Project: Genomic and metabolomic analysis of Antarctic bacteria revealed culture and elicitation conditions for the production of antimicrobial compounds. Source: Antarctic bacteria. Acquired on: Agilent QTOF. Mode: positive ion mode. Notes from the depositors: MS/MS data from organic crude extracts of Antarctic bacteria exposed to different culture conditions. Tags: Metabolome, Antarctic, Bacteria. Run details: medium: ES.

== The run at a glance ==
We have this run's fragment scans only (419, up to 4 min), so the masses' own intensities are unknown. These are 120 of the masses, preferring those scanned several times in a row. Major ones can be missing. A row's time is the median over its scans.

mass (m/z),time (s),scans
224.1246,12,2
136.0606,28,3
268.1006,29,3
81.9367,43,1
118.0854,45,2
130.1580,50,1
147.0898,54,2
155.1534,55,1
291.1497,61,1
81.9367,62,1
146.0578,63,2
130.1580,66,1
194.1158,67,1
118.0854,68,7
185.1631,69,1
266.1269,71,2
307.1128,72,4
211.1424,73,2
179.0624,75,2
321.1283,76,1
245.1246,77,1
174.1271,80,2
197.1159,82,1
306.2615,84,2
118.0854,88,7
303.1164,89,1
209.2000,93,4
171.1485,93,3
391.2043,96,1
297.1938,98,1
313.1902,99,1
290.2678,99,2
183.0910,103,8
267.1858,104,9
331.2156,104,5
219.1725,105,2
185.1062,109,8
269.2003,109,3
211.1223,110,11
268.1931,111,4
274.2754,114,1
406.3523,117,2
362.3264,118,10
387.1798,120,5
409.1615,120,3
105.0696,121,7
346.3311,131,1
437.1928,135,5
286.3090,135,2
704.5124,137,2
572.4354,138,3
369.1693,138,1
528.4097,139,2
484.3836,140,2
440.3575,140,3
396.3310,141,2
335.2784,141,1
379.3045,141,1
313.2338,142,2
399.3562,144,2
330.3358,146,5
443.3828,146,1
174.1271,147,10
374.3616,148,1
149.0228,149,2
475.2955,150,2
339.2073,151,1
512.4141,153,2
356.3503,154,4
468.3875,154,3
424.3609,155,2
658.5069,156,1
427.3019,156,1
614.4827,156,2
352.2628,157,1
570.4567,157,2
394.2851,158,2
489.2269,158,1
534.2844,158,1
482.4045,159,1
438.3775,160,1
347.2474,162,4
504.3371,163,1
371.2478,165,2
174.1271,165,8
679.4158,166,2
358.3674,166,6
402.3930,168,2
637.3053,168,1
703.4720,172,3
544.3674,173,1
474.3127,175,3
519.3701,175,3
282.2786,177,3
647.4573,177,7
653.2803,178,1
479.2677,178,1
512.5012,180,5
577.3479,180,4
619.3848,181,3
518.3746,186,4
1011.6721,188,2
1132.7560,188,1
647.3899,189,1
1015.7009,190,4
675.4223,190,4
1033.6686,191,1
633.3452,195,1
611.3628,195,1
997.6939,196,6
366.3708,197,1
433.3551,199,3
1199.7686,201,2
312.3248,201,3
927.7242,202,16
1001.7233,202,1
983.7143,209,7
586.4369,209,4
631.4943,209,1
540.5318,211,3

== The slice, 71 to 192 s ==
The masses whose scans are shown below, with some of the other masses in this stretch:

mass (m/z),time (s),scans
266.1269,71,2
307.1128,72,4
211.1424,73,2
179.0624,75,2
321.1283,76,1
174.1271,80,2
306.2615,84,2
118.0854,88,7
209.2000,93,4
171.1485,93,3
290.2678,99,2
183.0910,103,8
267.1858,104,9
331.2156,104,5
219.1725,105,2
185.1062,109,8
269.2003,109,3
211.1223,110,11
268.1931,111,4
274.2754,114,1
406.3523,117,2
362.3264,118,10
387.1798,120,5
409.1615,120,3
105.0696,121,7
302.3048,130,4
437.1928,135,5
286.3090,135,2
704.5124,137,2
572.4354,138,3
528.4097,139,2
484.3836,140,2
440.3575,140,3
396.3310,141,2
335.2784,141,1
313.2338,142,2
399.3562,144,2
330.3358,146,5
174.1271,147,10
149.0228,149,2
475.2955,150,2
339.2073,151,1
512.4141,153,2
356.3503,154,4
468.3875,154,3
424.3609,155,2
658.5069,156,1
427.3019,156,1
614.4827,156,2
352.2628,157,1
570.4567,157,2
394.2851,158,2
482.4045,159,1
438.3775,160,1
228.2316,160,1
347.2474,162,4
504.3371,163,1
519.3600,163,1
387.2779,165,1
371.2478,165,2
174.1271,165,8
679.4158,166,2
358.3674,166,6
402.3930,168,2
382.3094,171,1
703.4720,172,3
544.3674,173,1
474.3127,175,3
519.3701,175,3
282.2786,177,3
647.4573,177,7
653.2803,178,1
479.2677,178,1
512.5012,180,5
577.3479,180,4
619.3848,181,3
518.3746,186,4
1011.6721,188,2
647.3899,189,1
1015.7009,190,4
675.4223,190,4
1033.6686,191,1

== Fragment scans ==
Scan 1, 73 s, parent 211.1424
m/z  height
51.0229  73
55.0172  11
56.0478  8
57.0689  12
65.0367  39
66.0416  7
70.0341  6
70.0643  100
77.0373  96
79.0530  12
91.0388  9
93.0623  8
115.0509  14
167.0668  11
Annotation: Likely formula C11H18N2O2 ([M+H]+, ion C11H19N2O2+). Class: Carboxylic acids and derivatives.
Fragment ions: m/z 51.0229 C4H3+ | m/z 55.0172 C3H3O+ | m/z 56.0478 C3H6N+ | m/z 57.0689 C4H9+ | m/z 70.0643 C4H8N+ | m/z 77.0373 C6H5+ | m/z 79.0530 C6H7+ | m/z 115.0509 C4H7N2O2+
Candidates for C11H18N2O2 [M+H]+, with the chance of each: 48% Cyclo(proline-leucine), CC(C)CC1NC(=O)C2CCCN2C1=O | 52% other

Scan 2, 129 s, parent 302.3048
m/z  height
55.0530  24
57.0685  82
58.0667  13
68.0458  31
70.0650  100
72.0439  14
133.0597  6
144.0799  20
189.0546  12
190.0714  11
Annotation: The ion is C18H40NO2+. Class: Organonitrogen compounds.
Fragment ions: m/z 55.0530 C4H7+ | m/z 57.0685 C4H9+ | m/z 70.0650 C4H8N+ | m/z 72.0439 C3H6NO+
Candidates for C18H39NO2 [M+H]+, with the chance of each: 36% 2,2'-(Tetradecylimino)diethanol, CCCCCCCCCCCCCCN(CCO)CCO | 64% other

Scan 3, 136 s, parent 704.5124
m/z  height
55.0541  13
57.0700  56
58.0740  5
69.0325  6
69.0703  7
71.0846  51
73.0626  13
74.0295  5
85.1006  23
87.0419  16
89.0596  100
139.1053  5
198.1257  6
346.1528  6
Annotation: Likely formula C34H70O13 ([M+NH4]+, ion C34H74NO13+). Class: Organooxygen compounds.
Fragment ions: m/z 55.0541 C4H7+ | m/z 57.0700 C4H9+ | m/z 69.0325 C4H5O+ | m/z 69.0703 C5H9+ | m/z 71.0846 C5H11+ | m/z 85.1006 C6H13+ | m/z 89.0596 C4H9O2+ | m/z 198.1257 C14H16N+
Candidates for C34H70O13 [M+NH4]+, with the chance of each: 45% CCCCCCCCCCOCCOCCOCCOCCOCCOCCOCCOCCOCCOCCOCCOCCO | 55% other

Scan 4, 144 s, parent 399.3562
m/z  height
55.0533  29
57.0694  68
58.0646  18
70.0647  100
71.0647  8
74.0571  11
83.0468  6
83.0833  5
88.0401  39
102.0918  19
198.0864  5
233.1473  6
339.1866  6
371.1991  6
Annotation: The ion is C23H47N2O3+. This ion alone may not settle the call.
Fragment ions: m/z 55.0533 C4H7+ | m/z 57.0694 C4H9+ | m/z 58.0646 C3H8N+ | m/z 70.0647 C4H8N+ | m/z 88.0401 C3H6NO2+ | m/z 102.0918 C5H12NO+

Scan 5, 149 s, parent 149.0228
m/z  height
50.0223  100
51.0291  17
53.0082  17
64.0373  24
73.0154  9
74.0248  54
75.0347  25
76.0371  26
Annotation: Tentative composition C8H5O3+. Some main peaks are unassigned, so the spectrum may be mixed.

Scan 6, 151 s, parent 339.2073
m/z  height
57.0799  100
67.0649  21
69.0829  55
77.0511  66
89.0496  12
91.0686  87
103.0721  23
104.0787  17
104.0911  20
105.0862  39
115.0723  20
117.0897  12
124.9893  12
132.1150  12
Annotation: Tentative composition C21H27N2O2+. This scan alone may not settle the call. Some main peaks are unassigned, so the spectrum may be mixed.

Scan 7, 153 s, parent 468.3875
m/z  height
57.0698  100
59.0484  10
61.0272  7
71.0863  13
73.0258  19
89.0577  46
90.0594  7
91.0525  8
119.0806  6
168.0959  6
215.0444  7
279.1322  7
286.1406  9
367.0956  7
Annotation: Tentative composition C24H54NO7+.
Fragment ions: m/z 57.0698 C4H9+ | m/z 59.0484 C3H7O+ | m/z 61.0272 C2H5O2+ | m/z 71.0863 C5H11+ | m/z 91.0525 C7H7+
Candidates for C24H50O7 [M+NH4]+, with the chance of each: 38% Hexaethylene glycol monododecyl ether, CCCCCCCCCCCCOCCOCCOCCOCCOCCOCCO | 62% other

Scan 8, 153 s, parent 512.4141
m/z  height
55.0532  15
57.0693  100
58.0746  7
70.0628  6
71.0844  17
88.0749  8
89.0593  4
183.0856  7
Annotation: Likely formula C26H54O8 ([M+NH4]+, ion C26H58NO8+). Class: Organooxygen compounds.
Fragment ions: m/z 55.0532 C4H7+ | m/z 57.0693 C4H9+ | m/z 71.0844 C5H11+ | m/z 89.0593 C4H9O2+ | m/z 183.0856 C6H15O6+
Candidates for C26H54O8 [M+NH4]+, with the chance of each: 48% Dodecylheptaglycol, CCCCCCCCCCCCOCCOCCOCCOCCOCCOCCOCCO | 52% other

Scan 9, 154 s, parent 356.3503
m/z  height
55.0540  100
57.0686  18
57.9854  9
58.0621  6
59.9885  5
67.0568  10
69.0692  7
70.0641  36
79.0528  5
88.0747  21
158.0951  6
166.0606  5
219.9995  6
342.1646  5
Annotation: Likely n-oleyldiethanolamine, CCCCCCCCC=CCCCCCCCCN(CCO)CCO or a close isomer (C22H45NO2, [M+H]+).
Fragment ions: m/z 55.0540 C4H7+ | m/z 57.0686 C4H9+ | m/z 69.0692 C5H9+ | m/z 70.0641 C4H8N+ | m/z 79.0528 C6H7+ | m/z 88.0747 C4H10NO+

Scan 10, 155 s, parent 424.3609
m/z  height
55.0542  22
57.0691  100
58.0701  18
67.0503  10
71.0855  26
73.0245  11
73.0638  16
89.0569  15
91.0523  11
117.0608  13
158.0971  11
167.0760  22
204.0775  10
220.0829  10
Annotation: Tentatively Laureth-5, CCCCCCCCCCCCOCCOCCOCCOCCOCCO or a related isomer (C22H46O6, [M+NH4]+).
Fragment ions: m/z 55.0542 C4H7+ | m/z 57.0691 C4H9+ | m/z 71.0855 C5H11+ | m/z 73.0638 C4H9O+ | m/z 91.0523 C7H7+

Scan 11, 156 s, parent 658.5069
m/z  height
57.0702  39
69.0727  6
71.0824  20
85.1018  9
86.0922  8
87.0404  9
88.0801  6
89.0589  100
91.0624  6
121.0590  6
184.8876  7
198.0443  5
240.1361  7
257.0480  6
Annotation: Tentative composition C33H72NO11+.
Fragment ions: m/z 57.0702 C4H9+ | m/z 85.1018 C6H13+ | m/z 89.0589 C4H9O2+ | m/z 240.1361 C16H18NO+ | m/z 257.0480 C7H13O10+
Candidates for C33H68O11 [M+NH4]+, with the chance of each: 21% C13-Alcohol-10-ethoxylate, CCCCCCCCCCCCCOCCOCCOCCOCCOCCOCCOCCOCCOCCOCCO | 79% other

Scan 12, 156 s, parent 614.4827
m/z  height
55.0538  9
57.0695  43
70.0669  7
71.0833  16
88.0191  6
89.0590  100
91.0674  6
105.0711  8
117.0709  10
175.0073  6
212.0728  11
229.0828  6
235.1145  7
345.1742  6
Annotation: Tentative composition C31H68NO10+.
Fragment ions: m/z 55.0538 C4H7+ | m/z 57.0695 C4H9+ | m/z 89.0590 C4H9O2+ | m/z 105.0711 C8H9+ | m/z 117.0709 C9H9+ | m/z 235.1145 C10H19O6+ | m/z 345.1742 C13H29O10+
Candidates for C31H64O10 [M+NH4]+, with the chance of each: 38% CCCCCCCCCCCCCOCCOCCOCCOCCOCCOCCOCCOCCOCCO | 62% other

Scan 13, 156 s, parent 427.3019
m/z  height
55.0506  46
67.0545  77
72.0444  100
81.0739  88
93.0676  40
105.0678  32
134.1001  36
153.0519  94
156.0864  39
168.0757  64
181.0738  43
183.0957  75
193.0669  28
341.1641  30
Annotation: By mass alone: 72.0444 C3H6NO+, 67.0545 C5H7+. Formula: undetermined. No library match.

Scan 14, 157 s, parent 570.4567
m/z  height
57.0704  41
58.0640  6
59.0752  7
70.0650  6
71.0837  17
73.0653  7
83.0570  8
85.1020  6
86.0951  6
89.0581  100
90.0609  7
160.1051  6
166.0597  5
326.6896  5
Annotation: Likely formula C29H60O9 ([M+NH4]+, ion C29H64NO9+). Class: Organooxygen compounds. This scan alone may not settle the call.
Fragment ions: m/z 57.0704 C4H9+ | m/z 71.0837 C5H11+ | m/z 73.0653 C4H9O+ | m/z 85.1020 C6H13+ | m/z 89.0581 C4H9O2+

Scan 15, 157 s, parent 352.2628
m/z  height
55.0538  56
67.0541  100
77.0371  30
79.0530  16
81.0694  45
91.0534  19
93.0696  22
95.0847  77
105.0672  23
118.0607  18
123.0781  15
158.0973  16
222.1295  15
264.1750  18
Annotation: Ranked ion formulas (unconfirmed): C24H34NO+, score 0.73. If right, neutral C24H33NO, [M+H]+. If C24H34NO+: assigned ions: 264.1750 C19H22N+, 158.0973 C11H12N+, 95.0847 C7H11+, 93.0696 C7H9+, 91.0534 C7H7+, 81.0694 C6H9+, 79.0530 C6H7+, 77.0371 C6H5+, 67.0541 C5H7+, 55.0538 C4H7+. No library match.

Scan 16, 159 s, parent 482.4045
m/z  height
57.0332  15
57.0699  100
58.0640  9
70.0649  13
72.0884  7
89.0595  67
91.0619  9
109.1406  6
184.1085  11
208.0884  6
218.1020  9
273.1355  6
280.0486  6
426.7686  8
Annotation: Likely formula C25H52O7 ([M+NH4]+, ion C25H56NO7+). Class: Organooxygen compounds. This scan alone may not settle the call.
Fragment ions: m/z 57.0332 C3H5O+ | m/z 57.0699 C4H9+
Candidates for C25H52O7 [M+NH4]+, with the chance of each: 6% CCCCCCCCCCCCCOCCOCCOCCOCCOCCOCCO | 4% CC(C)CCCCCCCCCCOCCOCCOCCOCCOCCOCCO | 3% CCCCCCCOCCOCCOCCOCCOCCOCCOCCCCCC | 87% other

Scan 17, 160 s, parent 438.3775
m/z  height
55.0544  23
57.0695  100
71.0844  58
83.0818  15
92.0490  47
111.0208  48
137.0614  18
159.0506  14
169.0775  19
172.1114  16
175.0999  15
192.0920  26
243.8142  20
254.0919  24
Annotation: The ion is C23H52NO6+. Class: Organooxygen compounds. This scan alone may not settle the call.
Fragment ions: m/z 55.0544 C4H7+ | m/z 57.0695 C4H9+ | m/z 71.0844 C5H11+

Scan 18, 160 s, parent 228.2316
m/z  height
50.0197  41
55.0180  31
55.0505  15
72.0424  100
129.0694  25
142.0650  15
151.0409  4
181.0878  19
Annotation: The ion is C14H30NO+. This scan alone may not settle the call. Some main peaks are unassigned, so the spectrum may be mixed.

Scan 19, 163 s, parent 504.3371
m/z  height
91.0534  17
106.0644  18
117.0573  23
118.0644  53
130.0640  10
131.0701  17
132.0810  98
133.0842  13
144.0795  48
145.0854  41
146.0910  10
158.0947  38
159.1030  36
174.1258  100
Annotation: By mass alone: 132.0810 C9H10N+. Formula: undetermined. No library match.

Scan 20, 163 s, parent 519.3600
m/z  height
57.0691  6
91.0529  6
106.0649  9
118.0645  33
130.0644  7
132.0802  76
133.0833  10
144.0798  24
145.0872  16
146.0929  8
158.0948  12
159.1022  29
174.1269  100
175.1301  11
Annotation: By mass alone: 106.0649 C7H8N+, 57.0691 C4H9+. Formula: undetermined. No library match.

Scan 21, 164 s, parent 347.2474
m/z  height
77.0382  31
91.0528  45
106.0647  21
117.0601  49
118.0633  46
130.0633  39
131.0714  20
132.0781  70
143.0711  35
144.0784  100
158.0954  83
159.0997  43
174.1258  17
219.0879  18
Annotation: Tentative composition C24H31N2+. Some main peaks are unassigned, so the spectrum may be mixed.

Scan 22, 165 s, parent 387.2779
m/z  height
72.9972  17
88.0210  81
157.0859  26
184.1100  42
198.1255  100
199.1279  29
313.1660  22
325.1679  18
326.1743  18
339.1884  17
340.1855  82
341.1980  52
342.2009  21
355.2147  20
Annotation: Tentative composition C27H35N2+. Some main peaks are unassigned, so the spectrum may be mixed.

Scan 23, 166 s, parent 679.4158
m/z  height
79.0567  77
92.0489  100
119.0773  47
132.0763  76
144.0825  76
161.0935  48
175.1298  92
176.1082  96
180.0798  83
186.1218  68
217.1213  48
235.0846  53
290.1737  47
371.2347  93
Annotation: The ion is C39H60NaO8+. This ion alone may not settle the call.

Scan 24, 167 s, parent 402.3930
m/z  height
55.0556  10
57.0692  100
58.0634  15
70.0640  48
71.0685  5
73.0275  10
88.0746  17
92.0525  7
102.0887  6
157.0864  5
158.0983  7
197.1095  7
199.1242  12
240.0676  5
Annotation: Tentative composition C24H52NO3+.
Fragment ions: m/z 55.0556 C4H7+ | m/z 57.0692 C4H9+ | m/z 58.0634 C3H8N+ | m/z 70.0640 C4H8N+ | m/z 73.0275 C3H5O2+ | m/z 88.0746 C4H10NO+
Candidates for C24H51NO3 [M+H]+, with the chance of each: 34% 2-[2-(2-hydroxyethoxy)ethyl-octadecylamino]ethanol, CCCCCCCCCCCCCCCCCCN(CCO)CCOCCO | 4% 2-[2-hydroxyethyl(2-octadecoxyethyl)amino]ethanol, CCCCCCCCCCCCCCCCCCOCCN(CCO)CCO | 62% other

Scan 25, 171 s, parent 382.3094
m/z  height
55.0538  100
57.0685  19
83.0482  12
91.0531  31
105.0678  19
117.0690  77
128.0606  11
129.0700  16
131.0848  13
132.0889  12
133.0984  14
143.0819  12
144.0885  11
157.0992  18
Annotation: Ranked ion formulas (unconfirmed): C26H40NO+, score 0.73. If C26H40NO+: assigned product ions: 157.0992 C12H13+, 131.0848 C10H11+, 129.0700 C10H9+, 117.0690 C9H9+, 91.0531 C7H7+, 83.0482 C5H7O+, 57.0685 C4H9+, 55.0538 C4H7+. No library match.

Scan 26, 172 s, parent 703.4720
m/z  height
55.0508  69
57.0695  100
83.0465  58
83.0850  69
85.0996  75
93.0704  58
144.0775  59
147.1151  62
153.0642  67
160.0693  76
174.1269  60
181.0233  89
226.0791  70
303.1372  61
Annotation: By mass alone: 93.0704 C7H9+, 85.0996 C6H13+, 83.0850 C6H11+, 57.0695 C4H9+. Formula: undetermined. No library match.

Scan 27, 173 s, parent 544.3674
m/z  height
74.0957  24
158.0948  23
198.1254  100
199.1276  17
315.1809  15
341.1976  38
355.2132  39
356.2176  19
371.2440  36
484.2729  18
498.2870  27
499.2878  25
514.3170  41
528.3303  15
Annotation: Tentative composition C38H46N3+.
Fragment ions: m/z 74.0957 C4H12N+ | m/z 158.0948 C11H12N+ | m/z 198.1254 C14H16N+ | m/z 341.1976 C24H25N2+ | m/z 355.2132 C25H27N2+ | m/z 371.2440 C26H31N2+ | m/z 514.3170 C36H40N3+ | m/z 528.3303 C37H42N3+
Candidates for C38H45N3 [M+H]+, with the chance of each: 11% CC1=CC(C)(C)Nc2ccc(Cc3cc(Cc4ccc5c(c4)C(C)=CC(C)(C)N5)c4c(c3)C(C)=CC(C)(C)N4)cc21 | 10% CC1=CC(C)(C)Nc2ccc(C(C)(c3ccc4c(c3)C(C)=CC(C)(C)N4)c3ccc4c(c3)C(C)=CC(C)(C)N4)cc21 (in silico) | 79% other

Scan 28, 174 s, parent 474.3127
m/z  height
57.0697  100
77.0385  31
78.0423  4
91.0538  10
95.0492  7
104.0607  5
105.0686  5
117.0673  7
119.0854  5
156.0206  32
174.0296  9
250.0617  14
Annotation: Tentative composition C28H45NO3P+. Class: Benzene and substituted derivatives.
Fragment ions: m/z 57.0697 C4H9+ | m/z 77.0385 C6H5+ | m/z 91.0538 C7H7+ | m/z 105.0686 C8H9+ | m/z 119.0854 C9H11+ | m/z 174.0296 C6H9NO3P+ | m/z 250.0617 C12H13NO3P+
Candidates for C28H44NO3P [M+H]+, with the chance of each: 15% CC(C)(C)c1ccc(OP(N)(=O)Oc2ccc(C(C)(C)C)cc2C(C)(C)C)c(C(C)(C)C)c1 (in silico) | 85% other

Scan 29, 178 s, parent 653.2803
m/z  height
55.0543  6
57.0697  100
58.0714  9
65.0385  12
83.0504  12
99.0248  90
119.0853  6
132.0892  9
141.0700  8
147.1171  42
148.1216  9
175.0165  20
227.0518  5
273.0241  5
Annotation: Tentative composition C26H45N4O15+. This spectrum alone may not be enough to confirm it.
Fragment ions: m/z 55.0543 C4H7+ | m/z 57.0697 C4H9+ | m/z 65.0385 C5H5+ | m/z 83.0504 C5H7O+ | m/z 119.0853 C9H11+ | m/z 141.0700 C11H9+ | m/z 147.1171 C11H15+ | m/z 227.0518 C5H11N2O8+
Candidates for C26H44N4O15 [M+H]+, with the chance of each: 10% CC(=O)NC1C(OC(C)C(N)C(=O)NC(C)C(=O)N2CCCC2C(=O)O)OC(CO)C(O)C1OC1OC(CO)C(O)C(O)C1O (in silico) | 90% other

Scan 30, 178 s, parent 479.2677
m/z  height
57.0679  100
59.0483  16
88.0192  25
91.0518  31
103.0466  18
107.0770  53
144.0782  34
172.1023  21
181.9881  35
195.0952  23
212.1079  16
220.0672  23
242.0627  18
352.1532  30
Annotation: Tentative composition C28H41NaO3P+. This ion alone may not settle the call.

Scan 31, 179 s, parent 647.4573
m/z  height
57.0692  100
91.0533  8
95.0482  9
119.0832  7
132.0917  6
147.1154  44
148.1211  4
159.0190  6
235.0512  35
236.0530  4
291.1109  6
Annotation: Tentatively Irgafos 168, CC(C)(C)c1ccc(OP(Oc2ccc(C(C)(C)C)cc2C(C)(C)C)Oc2ccc(C(C)(C)C)cc2C(C)(C)C)c(C(C)(C)C)c1 (C42H63O3P, [M+H]+). Class: Benzene and substituted derivatives.
Fragment ions: m/z 57.0692 C4H9+ | m/z 91.0533 C7H7+ | m/z 147.1154 C11H15+ | m/z 159.0190 C6H8O3P+ | m/z 291.1109 C16H20O3P+
Candidates for C42H63O3P [M+H]+, with the chance of each: 53% Irgafos 168, CC(C)(C)c1ccc(OP(Oc2ccc(C(C)(C)C)cc2C(C)(C)C)Oc2ccc(C(C)(C)C)cc2C(C)(C)C)c(C(C)(C)C)c1 | 47% other

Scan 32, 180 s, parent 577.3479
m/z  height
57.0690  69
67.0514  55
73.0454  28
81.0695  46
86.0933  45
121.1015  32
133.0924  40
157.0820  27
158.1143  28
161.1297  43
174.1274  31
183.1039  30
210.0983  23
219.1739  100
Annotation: By mass alone: 121.1015 C9H13+, 57.0690 C4H9+. Formula: undetermined. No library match.

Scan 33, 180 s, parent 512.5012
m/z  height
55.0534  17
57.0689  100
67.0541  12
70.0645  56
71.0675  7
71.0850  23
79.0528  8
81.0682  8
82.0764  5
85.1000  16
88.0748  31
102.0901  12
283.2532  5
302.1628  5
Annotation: Ranked ion formulas (unconfirmed): C32H66NO3+, score 0.81. If C32H66NO3+: fragments: 102.0901 C5H12NO+, 88.0748 C4H10NO+, 85.1000 C6H13+, 81.0682 C6H9+, 79.0528 C6H7+, 71.0850 C5H11+, 70.0645 C4H8N+, 67.0541 C5H7+, 57.0689 C4H9+, 55.0534 C4H7+. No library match.

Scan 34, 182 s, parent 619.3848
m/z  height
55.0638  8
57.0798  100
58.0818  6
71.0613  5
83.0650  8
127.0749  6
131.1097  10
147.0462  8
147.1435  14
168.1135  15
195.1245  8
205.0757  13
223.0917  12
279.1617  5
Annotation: Tentative composition C41H51N2O3+. This scan alone may not settle the call. Some main peaks are unassigned, so the spectrum may be mixed.

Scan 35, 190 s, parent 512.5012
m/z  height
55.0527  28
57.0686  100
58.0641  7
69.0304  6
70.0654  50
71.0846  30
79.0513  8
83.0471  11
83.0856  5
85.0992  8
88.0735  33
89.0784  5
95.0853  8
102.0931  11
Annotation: By mass alone: 83.0856 C6H11+, 71.0846 C5H11+, 70.0654 C4H8N+, 58.0641 C3H8N+, 57.0686 C4H9+, 55.0527 C4H7+. Possible markers: 70.0654 (proline immonium). Formula: undetermined. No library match.

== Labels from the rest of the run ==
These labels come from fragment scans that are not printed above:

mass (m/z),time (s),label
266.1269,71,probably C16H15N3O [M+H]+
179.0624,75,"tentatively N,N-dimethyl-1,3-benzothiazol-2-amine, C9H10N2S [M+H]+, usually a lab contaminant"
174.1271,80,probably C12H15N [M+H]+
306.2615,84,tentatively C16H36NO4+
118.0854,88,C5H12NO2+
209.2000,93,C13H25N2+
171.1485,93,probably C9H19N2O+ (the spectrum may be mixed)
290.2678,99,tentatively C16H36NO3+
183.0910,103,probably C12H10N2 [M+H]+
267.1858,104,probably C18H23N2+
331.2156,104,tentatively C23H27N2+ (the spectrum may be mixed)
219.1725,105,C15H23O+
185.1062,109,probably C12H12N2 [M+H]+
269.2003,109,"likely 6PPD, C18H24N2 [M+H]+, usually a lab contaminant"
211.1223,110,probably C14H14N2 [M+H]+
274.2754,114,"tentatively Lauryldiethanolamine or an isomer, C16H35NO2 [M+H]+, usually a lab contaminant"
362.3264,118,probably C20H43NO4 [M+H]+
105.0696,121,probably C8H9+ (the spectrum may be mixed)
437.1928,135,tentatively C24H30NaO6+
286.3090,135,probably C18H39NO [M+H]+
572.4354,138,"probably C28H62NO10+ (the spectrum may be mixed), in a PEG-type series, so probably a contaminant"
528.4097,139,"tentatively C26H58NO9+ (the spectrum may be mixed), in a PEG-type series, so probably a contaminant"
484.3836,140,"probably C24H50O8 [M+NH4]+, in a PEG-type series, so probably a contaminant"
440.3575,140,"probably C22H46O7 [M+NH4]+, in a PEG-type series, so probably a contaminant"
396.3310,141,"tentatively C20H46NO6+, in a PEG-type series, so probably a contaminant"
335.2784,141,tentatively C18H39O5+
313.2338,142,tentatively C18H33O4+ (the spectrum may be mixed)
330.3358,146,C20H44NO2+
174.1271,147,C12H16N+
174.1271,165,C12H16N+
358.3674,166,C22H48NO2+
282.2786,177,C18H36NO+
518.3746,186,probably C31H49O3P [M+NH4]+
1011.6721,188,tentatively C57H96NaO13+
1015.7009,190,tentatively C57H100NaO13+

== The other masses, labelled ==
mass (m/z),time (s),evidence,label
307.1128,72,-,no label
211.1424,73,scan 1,probably C11H18N2O2 [M+H]+
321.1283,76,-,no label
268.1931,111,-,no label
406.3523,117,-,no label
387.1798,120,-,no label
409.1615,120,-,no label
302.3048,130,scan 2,C18H40NO2+
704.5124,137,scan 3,probably C34H70O13 [M+NH4]+
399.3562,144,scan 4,probably C23H47N2O3+
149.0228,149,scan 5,tentatively C8H5O3+ (the spectrum may be mixed)
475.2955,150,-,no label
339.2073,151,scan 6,tentatively C21H27N2O2+ (the spectrum may be mixed)
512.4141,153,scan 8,probably C26H54O8 [M+NH4]+
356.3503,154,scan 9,"likely n-oleyldiethanolamine or an isomer, C22H45NO2 [M+H]+, usually a lab contaminant"
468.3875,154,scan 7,tentatively C24H54NO7+
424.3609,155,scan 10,"tentatively Laureth-5 or an isomer, C22H46O6 [M+NH4]+, usually a lab contaminant"
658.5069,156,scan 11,tentatively C33H72NO11+
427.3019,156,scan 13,no label
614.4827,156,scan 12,tentatively C31H68NO10+
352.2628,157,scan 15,no label
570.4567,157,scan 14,probably C29H60O9 [M+NH4]+
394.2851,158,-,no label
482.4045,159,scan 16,probably C25H52O7 [M+NH4]+
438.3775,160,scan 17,probably C23H52NO6+
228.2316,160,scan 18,probably C14H30NO+ (the spectrum may be mixed)
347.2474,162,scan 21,tentatively C24H31N2+ (the spectrum may be mixed)
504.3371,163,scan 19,no label
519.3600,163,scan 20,no label
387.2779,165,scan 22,tentatively C27H35N2+ (the spectrum may be mixed)
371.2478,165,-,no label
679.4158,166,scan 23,probably C39H60NaO8+
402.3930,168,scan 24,tentatively C24H52NO3+
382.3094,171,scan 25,no label
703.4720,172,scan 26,no label
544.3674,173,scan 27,tentatively C38H46N3+
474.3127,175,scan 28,tentatively C28H45NO3P+
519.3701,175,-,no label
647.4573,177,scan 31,"tentatively Irgafos 168, C42H63O3P [M+H]+, usually a lab contaminant"
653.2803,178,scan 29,tentatively C26H45N4O15+
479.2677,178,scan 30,tentatively C28H41NaO3P+
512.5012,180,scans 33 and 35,no label
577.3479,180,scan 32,no label
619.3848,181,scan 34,tentatively C41H51N2O3+ (the spectrum may be mixed)
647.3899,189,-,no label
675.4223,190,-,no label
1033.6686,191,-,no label